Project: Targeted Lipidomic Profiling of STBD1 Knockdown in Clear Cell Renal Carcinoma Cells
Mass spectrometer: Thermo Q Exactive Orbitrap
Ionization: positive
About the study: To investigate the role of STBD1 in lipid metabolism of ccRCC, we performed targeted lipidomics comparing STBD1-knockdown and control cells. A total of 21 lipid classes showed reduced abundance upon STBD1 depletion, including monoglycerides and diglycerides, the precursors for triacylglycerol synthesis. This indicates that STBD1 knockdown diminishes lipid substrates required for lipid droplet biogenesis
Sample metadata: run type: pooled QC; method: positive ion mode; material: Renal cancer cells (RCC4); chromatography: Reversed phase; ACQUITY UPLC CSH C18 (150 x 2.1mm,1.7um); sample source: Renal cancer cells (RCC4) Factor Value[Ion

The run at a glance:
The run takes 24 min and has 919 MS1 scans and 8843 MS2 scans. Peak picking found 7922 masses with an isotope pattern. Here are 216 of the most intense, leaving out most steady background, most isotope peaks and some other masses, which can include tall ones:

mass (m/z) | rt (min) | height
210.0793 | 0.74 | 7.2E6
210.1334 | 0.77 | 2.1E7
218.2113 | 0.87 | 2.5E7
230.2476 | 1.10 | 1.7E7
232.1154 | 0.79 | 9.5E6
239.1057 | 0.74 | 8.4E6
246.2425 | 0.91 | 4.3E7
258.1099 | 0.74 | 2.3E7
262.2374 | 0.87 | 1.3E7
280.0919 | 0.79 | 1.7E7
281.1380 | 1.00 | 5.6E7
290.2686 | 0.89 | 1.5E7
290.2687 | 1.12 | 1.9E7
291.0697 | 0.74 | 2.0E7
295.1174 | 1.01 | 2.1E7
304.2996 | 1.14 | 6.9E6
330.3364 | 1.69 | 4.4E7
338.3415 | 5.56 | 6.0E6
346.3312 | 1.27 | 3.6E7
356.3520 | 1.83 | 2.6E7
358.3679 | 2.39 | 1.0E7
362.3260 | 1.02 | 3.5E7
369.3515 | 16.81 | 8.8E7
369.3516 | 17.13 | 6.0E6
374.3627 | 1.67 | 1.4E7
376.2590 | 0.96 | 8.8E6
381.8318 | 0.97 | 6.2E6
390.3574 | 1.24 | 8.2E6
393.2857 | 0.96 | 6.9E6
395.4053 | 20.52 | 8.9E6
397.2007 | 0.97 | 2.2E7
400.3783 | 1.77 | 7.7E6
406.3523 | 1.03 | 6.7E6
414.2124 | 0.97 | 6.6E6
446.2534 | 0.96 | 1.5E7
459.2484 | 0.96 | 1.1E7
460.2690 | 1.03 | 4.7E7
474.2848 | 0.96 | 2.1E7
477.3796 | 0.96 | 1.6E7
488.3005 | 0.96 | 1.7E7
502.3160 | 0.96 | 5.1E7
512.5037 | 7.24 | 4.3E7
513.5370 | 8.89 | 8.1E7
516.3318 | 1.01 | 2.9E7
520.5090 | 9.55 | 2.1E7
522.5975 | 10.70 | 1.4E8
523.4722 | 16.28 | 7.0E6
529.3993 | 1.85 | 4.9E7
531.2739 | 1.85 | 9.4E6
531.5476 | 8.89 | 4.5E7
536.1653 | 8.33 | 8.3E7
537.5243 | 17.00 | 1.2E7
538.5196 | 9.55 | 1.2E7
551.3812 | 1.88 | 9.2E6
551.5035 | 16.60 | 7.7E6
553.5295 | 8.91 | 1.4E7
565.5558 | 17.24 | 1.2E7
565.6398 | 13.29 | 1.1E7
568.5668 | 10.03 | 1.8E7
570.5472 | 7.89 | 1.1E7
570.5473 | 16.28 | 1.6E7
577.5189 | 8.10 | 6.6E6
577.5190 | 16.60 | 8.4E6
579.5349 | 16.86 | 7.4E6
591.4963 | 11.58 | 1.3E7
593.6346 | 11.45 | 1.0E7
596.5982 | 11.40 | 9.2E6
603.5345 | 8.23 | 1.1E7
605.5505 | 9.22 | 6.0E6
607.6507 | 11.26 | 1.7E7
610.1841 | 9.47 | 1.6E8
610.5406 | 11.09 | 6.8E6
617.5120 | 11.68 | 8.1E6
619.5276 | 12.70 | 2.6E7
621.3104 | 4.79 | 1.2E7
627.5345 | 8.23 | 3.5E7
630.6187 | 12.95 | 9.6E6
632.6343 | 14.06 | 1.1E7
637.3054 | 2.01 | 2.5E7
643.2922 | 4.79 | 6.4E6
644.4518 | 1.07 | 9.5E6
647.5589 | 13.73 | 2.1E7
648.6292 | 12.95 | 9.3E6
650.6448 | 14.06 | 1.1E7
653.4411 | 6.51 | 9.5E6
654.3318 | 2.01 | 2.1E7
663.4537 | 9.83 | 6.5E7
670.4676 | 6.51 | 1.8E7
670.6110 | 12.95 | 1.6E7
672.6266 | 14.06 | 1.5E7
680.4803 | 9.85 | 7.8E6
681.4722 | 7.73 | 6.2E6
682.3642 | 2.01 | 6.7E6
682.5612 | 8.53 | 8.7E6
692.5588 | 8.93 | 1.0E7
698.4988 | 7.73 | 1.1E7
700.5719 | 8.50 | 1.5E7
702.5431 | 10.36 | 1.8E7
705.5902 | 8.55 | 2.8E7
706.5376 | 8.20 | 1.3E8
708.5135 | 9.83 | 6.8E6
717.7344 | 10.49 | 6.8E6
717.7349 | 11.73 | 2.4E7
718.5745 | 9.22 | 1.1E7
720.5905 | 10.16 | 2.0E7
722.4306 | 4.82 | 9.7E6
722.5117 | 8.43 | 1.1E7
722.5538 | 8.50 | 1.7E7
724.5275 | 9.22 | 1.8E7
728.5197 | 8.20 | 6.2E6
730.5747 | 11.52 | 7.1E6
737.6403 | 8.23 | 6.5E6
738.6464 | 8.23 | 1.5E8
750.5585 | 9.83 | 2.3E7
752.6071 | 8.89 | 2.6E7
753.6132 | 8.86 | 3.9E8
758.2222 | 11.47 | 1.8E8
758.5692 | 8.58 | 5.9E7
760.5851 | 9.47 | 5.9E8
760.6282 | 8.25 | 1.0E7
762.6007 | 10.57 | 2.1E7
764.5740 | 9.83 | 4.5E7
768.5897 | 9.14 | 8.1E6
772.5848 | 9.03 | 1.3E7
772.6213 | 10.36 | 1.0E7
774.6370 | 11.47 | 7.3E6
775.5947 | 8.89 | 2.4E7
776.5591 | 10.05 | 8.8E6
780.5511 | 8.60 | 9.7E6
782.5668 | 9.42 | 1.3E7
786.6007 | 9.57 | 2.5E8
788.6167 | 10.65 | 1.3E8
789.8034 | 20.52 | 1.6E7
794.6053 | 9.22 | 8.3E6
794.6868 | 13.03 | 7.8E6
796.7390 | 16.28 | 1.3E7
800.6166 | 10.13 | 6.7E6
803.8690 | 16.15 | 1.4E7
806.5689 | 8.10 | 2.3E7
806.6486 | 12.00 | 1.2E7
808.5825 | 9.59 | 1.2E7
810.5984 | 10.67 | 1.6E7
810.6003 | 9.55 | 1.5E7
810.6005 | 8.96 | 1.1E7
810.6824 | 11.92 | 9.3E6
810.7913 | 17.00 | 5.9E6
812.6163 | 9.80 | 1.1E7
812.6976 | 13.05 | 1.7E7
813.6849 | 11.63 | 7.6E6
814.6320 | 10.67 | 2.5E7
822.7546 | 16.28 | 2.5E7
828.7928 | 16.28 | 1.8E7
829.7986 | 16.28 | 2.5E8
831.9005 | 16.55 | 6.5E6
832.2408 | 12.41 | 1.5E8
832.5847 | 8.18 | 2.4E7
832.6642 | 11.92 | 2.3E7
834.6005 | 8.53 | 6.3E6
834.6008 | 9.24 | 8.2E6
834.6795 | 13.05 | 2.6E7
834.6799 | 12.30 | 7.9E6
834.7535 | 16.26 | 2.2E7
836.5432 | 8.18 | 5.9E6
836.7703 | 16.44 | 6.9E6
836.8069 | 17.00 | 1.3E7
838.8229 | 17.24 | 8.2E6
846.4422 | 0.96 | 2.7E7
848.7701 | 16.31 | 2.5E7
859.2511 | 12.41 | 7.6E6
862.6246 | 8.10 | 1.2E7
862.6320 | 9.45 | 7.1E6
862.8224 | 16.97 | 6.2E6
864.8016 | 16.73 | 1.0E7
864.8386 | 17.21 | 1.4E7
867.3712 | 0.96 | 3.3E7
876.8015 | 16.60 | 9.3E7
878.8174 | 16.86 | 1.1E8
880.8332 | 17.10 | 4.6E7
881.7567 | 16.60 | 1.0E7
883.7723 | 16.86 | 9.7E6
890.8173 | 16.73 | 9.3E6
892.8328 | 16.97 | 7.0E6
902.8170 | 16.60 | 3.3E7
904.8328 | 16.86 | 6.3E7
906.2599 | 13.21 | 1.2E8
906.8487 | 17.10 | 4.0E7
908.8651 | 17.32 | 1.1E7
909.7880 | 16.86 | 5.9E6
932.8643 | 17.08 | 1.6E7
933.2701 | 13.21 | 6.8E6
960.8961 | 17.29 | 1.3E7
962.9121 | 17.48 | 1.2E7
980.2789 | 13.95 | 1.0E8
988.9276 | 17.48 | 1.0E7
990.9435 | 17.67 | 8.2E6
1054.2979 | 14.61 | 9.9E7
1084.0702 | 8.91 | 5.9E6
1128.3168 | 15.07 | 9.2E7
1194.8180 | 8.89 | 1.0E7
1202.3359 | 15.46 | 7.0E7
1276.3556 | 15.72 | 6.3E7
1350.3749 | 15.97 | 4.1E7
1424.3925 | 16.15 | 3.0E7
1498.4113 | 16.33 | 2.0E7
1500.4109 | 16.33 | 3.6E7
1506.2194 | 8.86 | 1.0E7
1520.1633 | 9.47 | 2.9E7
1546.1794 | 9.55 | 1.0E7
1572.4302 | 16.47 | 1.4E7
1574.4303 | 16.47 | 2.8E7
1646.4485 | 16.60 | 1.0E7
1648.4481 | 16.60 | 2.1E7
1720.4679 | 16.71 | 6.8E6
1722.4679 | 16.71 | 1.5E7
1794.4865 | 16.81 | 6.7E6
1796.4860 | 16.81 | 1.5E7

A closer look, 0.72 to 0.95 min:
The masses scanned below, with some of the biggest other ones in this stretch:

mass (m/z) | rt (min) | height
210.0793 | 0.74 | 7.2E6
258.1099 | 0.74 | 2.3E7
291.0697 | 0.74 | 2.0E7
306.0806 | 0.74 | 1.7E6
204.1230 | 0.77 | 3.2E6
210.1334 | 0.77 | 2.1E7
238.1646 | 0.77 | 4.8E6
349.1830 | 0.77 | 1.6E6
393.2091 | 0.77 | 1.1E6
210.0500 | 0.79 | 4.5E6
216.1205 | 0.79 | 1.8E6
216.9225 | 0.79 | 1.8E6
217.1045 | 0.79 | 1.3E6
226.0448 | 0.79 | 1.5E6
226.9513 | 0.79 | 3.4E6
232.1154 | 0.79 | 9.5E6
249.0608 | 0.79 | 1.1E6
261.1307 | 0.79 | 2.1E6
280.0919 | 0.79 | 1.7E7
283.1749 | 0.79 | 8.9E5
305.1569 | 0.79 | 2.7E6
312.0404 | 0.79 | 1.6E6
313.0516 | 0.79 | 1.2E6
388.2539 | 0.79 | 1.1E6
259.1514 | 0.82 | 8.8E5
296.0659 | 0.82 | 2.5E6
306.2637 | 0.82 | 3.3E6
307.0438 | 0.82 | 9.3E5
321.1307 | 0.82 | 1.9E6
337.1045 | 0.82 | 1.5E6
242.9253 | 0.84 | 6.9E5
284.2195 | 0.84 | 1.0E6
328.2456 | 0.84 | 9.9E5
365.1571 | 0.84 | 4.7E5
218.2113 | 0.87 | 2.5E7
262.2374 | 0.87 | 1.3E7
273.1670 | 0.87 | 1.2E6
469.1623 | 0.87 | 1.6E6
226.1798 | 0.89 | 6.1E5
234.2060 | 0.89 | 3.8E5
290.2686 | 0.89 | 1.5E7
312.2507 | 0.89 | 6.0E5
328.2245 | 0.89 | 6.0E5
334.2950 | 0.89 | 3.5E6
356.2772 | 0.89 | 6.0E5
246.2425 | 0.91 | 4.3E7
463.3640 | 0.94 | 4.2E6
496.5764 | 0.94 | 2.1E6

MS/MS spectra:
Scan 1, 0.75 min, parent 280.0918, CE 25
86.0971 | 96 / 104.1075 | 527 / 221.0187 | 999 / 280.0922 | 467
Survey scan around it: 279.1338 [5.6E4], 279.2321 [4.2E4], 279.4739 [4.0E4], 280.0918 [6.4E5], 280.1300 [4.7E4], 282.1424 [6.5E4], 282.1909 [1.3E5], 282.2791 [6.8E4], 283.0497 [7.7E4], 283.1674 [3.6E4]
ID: Glycero-3-phosphocholine, C[N+](C)(C)CCOP(=O)([O-])OCC(O)CO; C8H20NO6P, [M+Na]+. No standard was run. Confidence 0.98.
Chance of each structure for C8H20NO6P [M+Na]+: Glycero-3-phosphocholine, C[N+](C)(C)CCOP(=O)([O-])OCC(O)CO, p=0.98; something else, p=0.02
Peak assignments: 86.0971 = C5H12N+ (loss of C3H8NaO6P); 104.1075 = C5H14NO+ choline; 221.0187 = C5H11NaO6P+ from *CCOP(=O)([O-])OCC(O)CO; 280.0922 = C8H20NNaO6P+ precursor

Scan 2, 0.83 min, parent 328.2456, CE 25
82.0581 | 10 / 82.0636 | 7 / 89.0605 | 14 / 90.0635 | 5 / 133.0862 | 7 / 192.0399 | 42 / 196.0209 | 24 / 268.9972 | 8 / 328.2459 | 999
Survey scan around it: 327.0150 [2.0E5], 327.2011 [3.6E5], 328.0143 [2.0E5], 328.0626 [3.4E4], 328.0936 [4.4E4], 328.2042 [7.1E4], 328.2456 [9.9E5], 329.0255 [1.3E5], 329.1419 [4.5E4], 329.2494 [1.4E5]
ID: Best ion formula, uncertain: C16H35NNaO4+. Another ion of the same compound would help confirm this.

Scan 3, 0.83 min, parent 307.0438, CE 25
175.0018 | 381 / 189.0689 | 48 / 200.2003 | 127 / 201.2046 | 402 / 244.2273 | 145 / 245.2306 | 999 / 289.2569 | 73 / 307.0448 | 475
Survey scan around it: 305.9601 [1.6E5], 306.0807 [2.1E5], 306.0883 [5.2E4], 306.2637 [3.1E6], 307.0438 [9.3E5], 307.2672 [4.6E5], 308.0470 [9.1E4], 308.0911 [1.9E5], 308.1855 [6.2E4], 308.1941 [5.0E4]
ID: Best ion formula, uncertain: C10H12KN4O5+. Another ion of the same compound would help confirm this.

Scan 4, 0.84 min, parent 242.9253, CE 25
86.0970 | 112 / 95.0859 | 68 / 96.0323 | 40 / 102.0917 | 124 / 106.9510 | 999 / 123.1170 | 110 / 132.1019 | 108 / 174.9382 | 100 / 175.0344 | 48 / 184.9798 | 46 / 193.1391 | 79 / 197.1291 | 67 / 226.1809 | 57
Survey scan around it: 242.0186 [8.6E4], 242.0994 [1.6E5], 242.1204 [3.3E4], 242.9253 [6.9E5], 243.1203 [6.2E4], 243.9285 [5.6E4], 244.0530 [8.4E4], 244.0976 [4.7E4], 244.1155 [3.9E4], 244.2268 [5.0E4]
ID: Probably not a sample metabolite as such: salt cluster ion, C3H3O6Na3K+. This scan alone may not settle the call. Confidence 0.95.

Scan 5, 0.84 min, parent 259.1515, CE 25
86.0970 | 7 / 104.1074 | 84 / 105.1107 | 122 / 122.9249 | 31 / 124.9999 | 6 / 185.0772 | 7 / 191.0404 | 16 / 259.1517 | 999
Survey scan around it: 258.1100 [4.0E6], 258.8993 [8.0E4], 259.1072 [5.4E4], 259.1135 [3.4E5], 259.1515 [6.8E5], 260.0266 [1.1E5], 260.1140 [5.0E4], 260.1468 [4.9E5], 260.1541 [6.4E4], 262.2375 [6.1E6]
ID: Ion formula C11H24NaO5+; adduct and structure open. Another ion of the same compound would help confirm this.

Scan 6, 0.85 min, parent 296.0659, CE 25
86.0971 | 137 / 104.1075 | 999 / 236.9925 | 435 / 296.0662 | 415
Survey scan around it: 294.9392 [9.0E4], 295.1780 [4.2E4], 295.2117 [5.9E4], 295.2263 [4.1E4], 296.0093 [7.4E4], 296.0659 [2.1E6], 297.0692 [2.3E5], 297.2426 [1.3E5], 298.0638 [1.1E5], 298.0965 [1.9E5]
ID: Elutes with scan 1, and the two masses fit one molecule, C8H20NO6P, as [M+Na]+ there and [M+K]+ here. Glycero-3-phosphocholine, C[N+](C)(C)CCOP(=O)([O-])OCC(O)CO; C8H20NO6P, [M+K]+. No standard was run. Confidence 0.95.
Chance of each structure for C8H20NO6P [M+K]+: Glycero-3-phosphocholine, C[N+](C)(C)CCOP(=O)([O-])OCC(O)CO, p=0.95; something else, p=0.05
Peak assignments: 86.0971 = C5H12N+; 104.1075 = C5H14NO+ choline; 236.9925 = C5H11KO6P+ from *CCOP(=O)([O-])OCC(O)CO; 296.0662 = C8H20KNO6P+ precursor

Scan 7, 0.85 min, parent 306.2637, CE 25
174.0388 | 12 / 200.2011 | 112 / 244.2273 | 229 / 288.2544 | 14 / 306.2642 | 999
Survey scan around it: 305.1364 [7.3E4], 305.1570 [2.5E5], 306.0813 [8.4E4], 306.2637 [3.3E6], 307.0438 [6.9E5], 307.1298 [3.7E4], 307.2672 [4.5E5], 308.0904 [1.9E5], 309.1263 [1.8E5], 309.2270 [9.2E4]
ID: Tentatively 2-[2-[2-(2-hydroxyethoxy)ethyl-octylamino]ethoxy]ethanol, CCCCCCCCN(CCOCCO)CCOCCO (C16H35NO4, [M+H]+). Confidence 0.67.
Chance of each structure for C16H35NO4 [M+H]+: 2-[2-[2-(2-hydroxyethoxy)ethyl-octylamino]ethoxy]ethanol, CCCCCCCCN(CCOCCO)CCOCCO, p=0.67; something else, p=0.33
Peak assignments: 200.2011 = C12H26NO+ (loss of C4H10O3); 244.2273 = C14H30NO2+ (loss of C2H6O2); 288.2544 = C16H34NO3+ (loss of H2O); 306.2642 = C16H36NO4+ precursor

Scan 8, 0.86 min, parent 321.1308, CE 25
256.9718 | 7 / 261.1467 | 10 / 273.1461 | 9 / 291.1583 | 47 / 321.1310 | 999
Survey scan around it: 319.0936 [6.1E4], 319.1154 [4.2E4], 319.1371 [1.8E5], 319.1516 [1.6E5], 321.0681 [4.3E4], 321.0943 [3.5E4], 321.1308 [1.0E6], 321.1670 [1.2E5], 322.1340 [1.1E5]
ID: Ion formula C12H26KO7+; adduct and structure open. Another ion of the same compound would help confirm this.

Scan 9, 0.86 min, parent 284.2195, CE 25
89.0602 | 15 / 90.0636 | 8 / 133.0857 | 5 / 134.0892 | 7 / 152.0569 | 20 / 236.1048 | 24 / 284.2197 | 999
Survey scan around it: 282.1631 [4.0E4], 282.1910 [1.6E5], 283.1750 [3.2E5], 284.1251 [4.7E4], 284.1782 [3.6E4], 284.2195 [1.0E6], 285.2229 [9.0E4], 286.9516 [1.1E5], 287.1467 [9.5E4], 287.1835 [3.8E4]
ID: Ion formula C14H31NNaO3+; adduct and structure open. Another ion of the same compound would help confirm this.

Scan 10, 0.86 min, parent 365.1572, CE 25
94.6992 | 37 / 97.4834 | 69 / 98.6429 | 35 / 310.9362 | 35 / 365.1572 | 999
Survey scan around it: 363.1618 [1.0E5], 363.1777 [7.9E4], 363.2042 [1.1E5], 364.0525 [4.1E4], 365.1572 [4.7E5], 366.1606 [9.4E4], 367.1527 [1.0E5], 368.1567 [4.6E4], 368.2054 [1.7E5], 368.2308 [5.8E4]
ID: Ion formula C14H30KO8+; adduct and structure open. Another ion of the same compound would help confirm this.

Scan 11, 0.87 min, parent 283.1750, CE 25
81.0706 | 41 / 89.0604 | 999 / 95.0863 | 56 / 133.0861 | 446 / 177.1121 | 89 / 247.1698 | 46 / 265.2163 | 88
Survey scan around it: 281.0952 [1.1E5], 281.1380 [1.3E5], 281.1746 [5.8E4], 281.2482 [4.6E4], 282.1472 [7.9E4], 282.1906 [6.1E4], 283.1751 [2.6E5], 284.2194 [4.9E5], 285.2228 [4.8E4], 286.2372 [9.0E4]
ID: Comes out with scan 8, and together they fit one molecule, C12H26O7, as [M+K]+ there and [M+H]+ here. Hexaethylene glycol, OCCOCCOCCOCCOCCOCCO; C12H26O7, [M+H]+. No standard was run. Confidence 0.90.
Chance of each structure for C12H26O7 [M+H]+: Hexaethylene glycol, OCCOCCOCCOCCOCCOCCO, p=0.90; something else, p=0.10
Peak assignments: 81.0706 = C6H9+; 89.0604 = C4H9O2+ from *CCOCCO; 95.0863 = C7H11+; 133.0861 = C6H13O3+ from *CCOCCOCCO; 177.1121 = C8H17O4+ from *CCOCCOCCOCCO

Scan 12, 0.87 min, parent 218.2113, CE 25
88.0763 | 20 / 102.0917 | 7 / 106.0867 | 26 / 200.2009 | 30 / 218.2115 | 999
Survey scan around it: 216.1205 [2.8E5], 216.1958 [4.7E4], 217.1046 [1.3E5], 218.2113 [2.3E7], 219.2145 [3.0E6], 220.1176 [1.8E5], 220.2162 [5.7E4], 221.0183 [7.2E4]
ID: Ion formula C12H28NO2+; adduct and structure open. Confidence 1.00.
Peak assignments: 200.2009 = C12H26NO+ (loss of H2O); 218.2115 = C12H28NO2+ precursor

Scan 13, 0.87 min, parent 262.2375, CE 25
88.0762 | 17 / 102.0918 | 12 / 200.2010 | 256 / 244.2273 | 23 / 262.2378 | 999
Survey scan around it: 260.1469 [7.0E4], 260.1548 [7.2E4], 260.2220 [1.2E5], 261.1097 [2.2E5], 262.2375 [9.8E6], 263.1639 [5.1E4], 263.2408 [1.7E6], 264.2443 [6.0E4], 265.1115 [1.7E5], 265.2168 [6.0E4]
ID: Tentatively 2-[2-(2-hydroxyethoxy)ethyl-octylamino]ethanol, CCCCCCCCN(CCO)CCOCCO (C14H31NO3, [M+H]+). Confidence 0.69.
Chance of each structure for C14H31NO3 [M+H]+: 2-[2-(2-hydroxyethoxy)ethyl-octylamino]ethanol, CCCCCCCCN(CCO)CCOCCO, p=0.69; something else, p=0.31
Peak assignments: 88.0762 = C4H10NO+ (loss of C10H22O2); 102.0918 = C5H12NO+ (loss of C9H20O2); 200.2010 = C12H26NO+ (loss of C2H6O2); 244.2273 = C14H30NO2+ (loss of H2O); 262.2378 = C14H32NO3+ precursor

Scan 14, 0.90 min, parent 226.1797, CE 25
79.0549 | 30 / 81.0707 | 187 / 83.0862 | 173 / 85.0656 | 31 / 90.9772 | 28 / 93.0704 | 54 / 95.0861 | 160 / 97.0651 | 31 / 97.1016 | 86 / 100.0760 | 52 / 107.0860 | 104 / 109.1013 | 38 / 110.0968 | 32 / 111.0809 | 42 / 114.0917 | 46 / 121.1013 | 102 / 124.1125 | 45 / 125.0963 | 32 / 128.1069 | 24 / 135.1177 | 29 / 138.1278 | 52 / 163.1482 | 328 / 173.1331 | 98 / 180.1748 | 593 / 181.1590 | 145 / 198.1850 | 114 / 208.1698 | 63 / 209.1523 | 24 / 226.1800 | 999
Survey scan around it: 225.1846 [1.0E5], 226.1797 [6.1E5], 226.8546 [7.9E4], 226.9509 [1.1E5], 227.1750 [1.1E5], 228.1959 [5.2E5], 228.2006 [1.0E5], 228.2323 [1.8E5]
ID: Ion formula C13H24NO2+; adduct and structure open. Confidence 1.00.
Chance of each structure: 13-amino-13-oxotridecanoic acid, NC(=O)CCCCCCCCCCCC(=O)O as [M+H-H2O]+ (in silico), p=0.09; azacyclotetradecane-2,14-dione, O=C1CCCCCCCCCCCC(=O)N1 as [M+H]+, p=0.03; 12-(methylamino)-12-oxododecanoic acid, CNC(=O)CCCCCCCCCCC(=O)O as [M+H-H2O]+, p=0.03; something else, p=0.85
Peak assignments: 79.0549 = C6H7+ (loss of C7H17NO2); 81.0707 = C6H9+ (loss of C7H15NO2); 83.0862 = C6H11+ (loss of C7H13NO2); 85.0656 = C5H9O+ (loss of C8H15NO); 93.0704 = C7H9+ (loss of C6H15NO2); 95.0861 = C7H11+ (loss of C6H13NO2); 97.0651 = C6H9O+ (loss of C7H15NO); 97.1016 = C7H13+ (loss of C6H11NO2); 100.0760 = C5H10NO+ (loss of C8H14O); 107.0860 = C8H11+ (loss of C5H13NO2); 109.1013 = C8H13+ (loss of C5H11NO2); 110.0968 = C7H12N+ (loss of C6H12O2); 111.0809 = C7H11O+ (loss of C6H13NO); 114.0917 = C6H12NO+ (loss of C7H12O); 121.1013 = C9H13+ (loss of C4H11NO2); 124.1125 = C8H14N+ (loss of C5H10O2); 125.0963 = C8H13O+ (loss of C5H11NO); 128.1069 = C7H14NO+ (loss of C6H10O); 135.1177 = C10H15+ (loss of C3H9NO2); 138.1278 = C9H16N+ (loss of C4H8O2); 163.1482 = C12H19+ (loss of CH5NO2); 173.1331 = C13H17+ (loss of 2 H2O + NH3); 180.1748 = C12H22N+ (loss of CH2O2); 181.1590 = C12H21O+ (loss of CH3NO); 208.1698 = C13H22NO+ (loss of H2O); 226.1800 = C13H24NO2+ precursor

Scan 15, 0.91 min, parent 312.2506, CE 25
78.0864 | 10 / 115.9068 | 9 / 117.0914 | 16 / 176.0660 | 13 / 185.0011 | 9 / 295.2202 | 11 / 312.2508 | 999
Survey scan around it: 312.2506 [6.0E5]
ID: Ion formula C16H35NNaO3+; adduct and structure open. Another ion of the same compound would help confirm this.

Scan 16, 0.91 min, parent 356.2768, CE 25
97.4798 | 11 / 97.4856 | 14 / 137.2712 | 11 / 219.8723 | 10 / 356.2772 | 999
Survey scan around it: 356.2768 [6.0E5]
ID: Ion formula C18H39NNaO4+; adduct and structure open. Another ion of the same compound would help confirm this.

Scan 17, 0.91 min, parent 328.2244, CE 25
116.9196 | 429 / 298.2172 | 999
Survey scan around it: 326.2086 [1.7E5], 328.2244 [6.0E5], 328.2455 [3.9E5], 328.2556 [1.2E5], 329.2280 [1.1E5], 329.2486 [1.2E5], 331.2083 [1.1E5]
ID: Elutes with scan 15, and together they fit one molecule, C16H35NO3, as [M+Na]+ there and [M+K]+ here. That would make the ion C16H35KNO3+.

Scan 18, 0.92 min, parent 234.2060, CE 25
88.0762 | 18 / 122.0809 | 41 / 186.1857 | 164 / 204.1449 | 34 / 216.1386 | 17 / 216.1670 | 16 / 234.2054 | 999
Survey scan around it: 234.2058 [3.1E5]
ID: Candidate ion formulas, none certain: C12H28NO3+, score 0.26. By mass alone: 88.0762 C4H10NO+.

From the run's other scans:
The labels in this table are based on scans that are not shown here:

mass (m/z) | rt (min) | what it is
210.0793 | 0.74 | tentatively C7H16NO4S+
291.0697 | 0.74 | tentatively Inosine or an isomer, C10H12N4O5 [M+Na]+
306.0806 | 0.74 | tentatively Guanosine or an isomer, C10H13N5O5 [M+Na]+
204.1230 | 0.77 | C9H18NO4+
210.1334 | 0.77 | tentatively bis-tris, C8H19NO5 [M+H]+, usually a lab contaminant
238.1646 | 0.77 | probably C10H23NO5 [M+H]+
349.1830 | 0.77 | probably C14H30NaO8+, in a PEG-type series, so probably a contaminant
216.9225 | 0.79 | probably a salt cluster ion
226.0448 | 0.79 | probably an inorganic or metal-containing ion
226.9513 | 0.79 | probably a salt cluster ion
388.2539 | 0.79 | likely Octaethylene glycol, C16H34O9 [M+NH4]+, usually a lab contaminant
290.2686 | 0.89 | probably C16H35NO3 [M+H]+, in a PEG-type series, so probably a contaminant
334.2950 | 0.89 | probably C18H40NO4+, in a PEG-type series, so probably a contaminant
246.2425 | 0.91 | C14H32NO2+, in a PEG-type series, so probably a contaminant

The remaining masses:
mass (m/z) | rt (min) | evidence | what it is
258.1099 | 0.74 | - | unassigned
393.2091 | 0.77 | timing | probably [M+Na]+ of the molecule that gives 388.2539 (likely Octaethylene glycol), usually a lab contaminant
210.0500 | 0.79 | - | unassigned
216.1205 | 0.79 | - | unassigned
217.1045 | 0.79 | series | likely a PEG-type polymer or detergent, one of a series 44.026 Da apart in neutral mass
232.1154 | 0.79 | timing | probably [M+Na]+ of the molecule that gives 210.1334 (tentatively bis-tris), usually a lab contaminant
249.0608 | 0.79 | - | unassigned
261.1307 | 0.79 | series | likely a PEG-type polymer or detergent, one of a series 44.026 Da apart in neutral mass
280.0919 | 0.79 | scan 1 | Glycero-3-phosphocholine, C8H20NO6P [M+Na]+
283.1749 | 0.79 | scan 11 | Hexaethylene glycol, C12H26O7 [M+H]+, usually a lab contaminant
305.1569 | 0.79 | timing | probably [M+Na]+ of the molecule that gives 283.1749 (Hexaethylene glycol), usually a lab contaminant
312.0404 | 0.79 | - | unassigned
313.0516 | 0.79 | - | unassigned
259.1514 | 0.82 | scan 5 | probably C11H24NaO5+
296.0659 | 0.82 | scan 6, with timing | probably [M+K]+ of the molecule that gives 280.0919 (Glycero-3-phosphocholine)
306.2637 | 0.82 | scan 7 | tentatively 2-[2-[2-(2-hydroxyethoxy)ethyl-octylamino]ethoxy]ethanol, C16H35NO4 [M+H]+, usually a lab contaminant
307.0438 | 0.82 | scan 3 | tentatively C10H12KN4O5+
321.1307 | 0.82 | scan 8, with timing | probably [M+K]+ of the molecule that gives 283.1749 (Hexaethylene glycol), usually a lab contaminant
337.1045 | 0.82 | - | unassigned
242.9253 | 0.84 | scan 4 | probably a salt cluster ion
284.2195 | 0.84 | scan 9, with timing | probably [M+Na]+ of the molecule that gives 262.2374 (C14H31NO3), usually a lab contaminant
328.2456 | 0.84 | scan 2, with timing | probably [M+Na]+ of the molecule that gives 306.2637 (C16H35NO4), usually a lab contaminant
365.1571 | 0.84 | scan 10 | probably C14H30KO8+
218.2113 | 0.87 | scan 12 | C12H28NO2+
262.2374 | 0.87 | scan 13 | tentatively 2-[2-(2-hydroxyethoxy)ethyl-octylamino]ethanol, C14H31NO3 [M+H]+, usually a lab contaminant
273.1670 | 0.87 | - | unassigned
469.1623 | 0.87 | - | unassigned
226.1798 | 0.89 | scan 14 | C13H24NO2+
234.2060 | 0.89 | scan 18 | unassigned
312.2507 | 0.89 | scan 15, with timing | probably [M+Na]+ of the molecule that gives 290.2686 (C16H35NO3), in a PEG-type series, so probably a contaminant
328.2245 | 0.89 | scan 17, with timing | probably [M+K]+ of the molecule that gives 290.2686 (C16H35NO3), in a PEG-type series, so probably a contaminant
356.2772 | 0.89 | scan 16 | probably C18H39NNaO4+
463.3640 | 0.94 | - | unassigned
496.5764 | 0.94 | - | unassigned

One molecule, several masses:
- At 0.77 min, 2 masses probably come from one molecule, tentatively bis-tris (C8H19NO5), usually a lab contaminant: 210.1334 [M+H]+ and 232.1154 [M+Na]+.
- At 0.79 min, 2 masses probably come from one molecule, Glycero-3-phosphocholine (C8H20NO6P): 280.0919 [M+Na]+ and 296.0659 [M+K]+.
- At 0.79 min, 3 masses probably come from one molecule, Hexaethylene glycol (C12H26O7), usually a lab contaminant: 283.1749 [M+H]+, 305.1569 [M+Na]+ and 321.1307 [M+K]+.
- At 0.79 min, 2 masses probably come from one molecule, likely Octaethylene glycol (C16H34O9), usually a lab contaminant: 388.2539 [M+NH4]+ and 393.2091 [M+Na]+.
- At 0.82 min, 2 masses probably come from one molecule, tentatively 2-[2-[2-(2-hydroxyethoxy)ethyl-octylamino]ethoxy]ethanol (C16H35NO4), usually a lab contaminant: 306.2637 [M+H]+ and 328.2456 [M+Na]+.
- At 0.87 min, 2 masses probably come from one molecule, tentatively 2-[2-(2-hydroxyethoxy)ethyl-octylamino]ethanol (C14H31NO3), usually a lab contaminant: 262.2374 [M+H]+ and 284.2195 [M+Na]+.
- At 0.89 min, 3 masses probably come from one molecule, C16H35NO3, in a PEG-type series, so probably a contaminant: 290.2686 [M+H]+, 312.2507 [M+Na]+ and 328.2245 [M+K]+.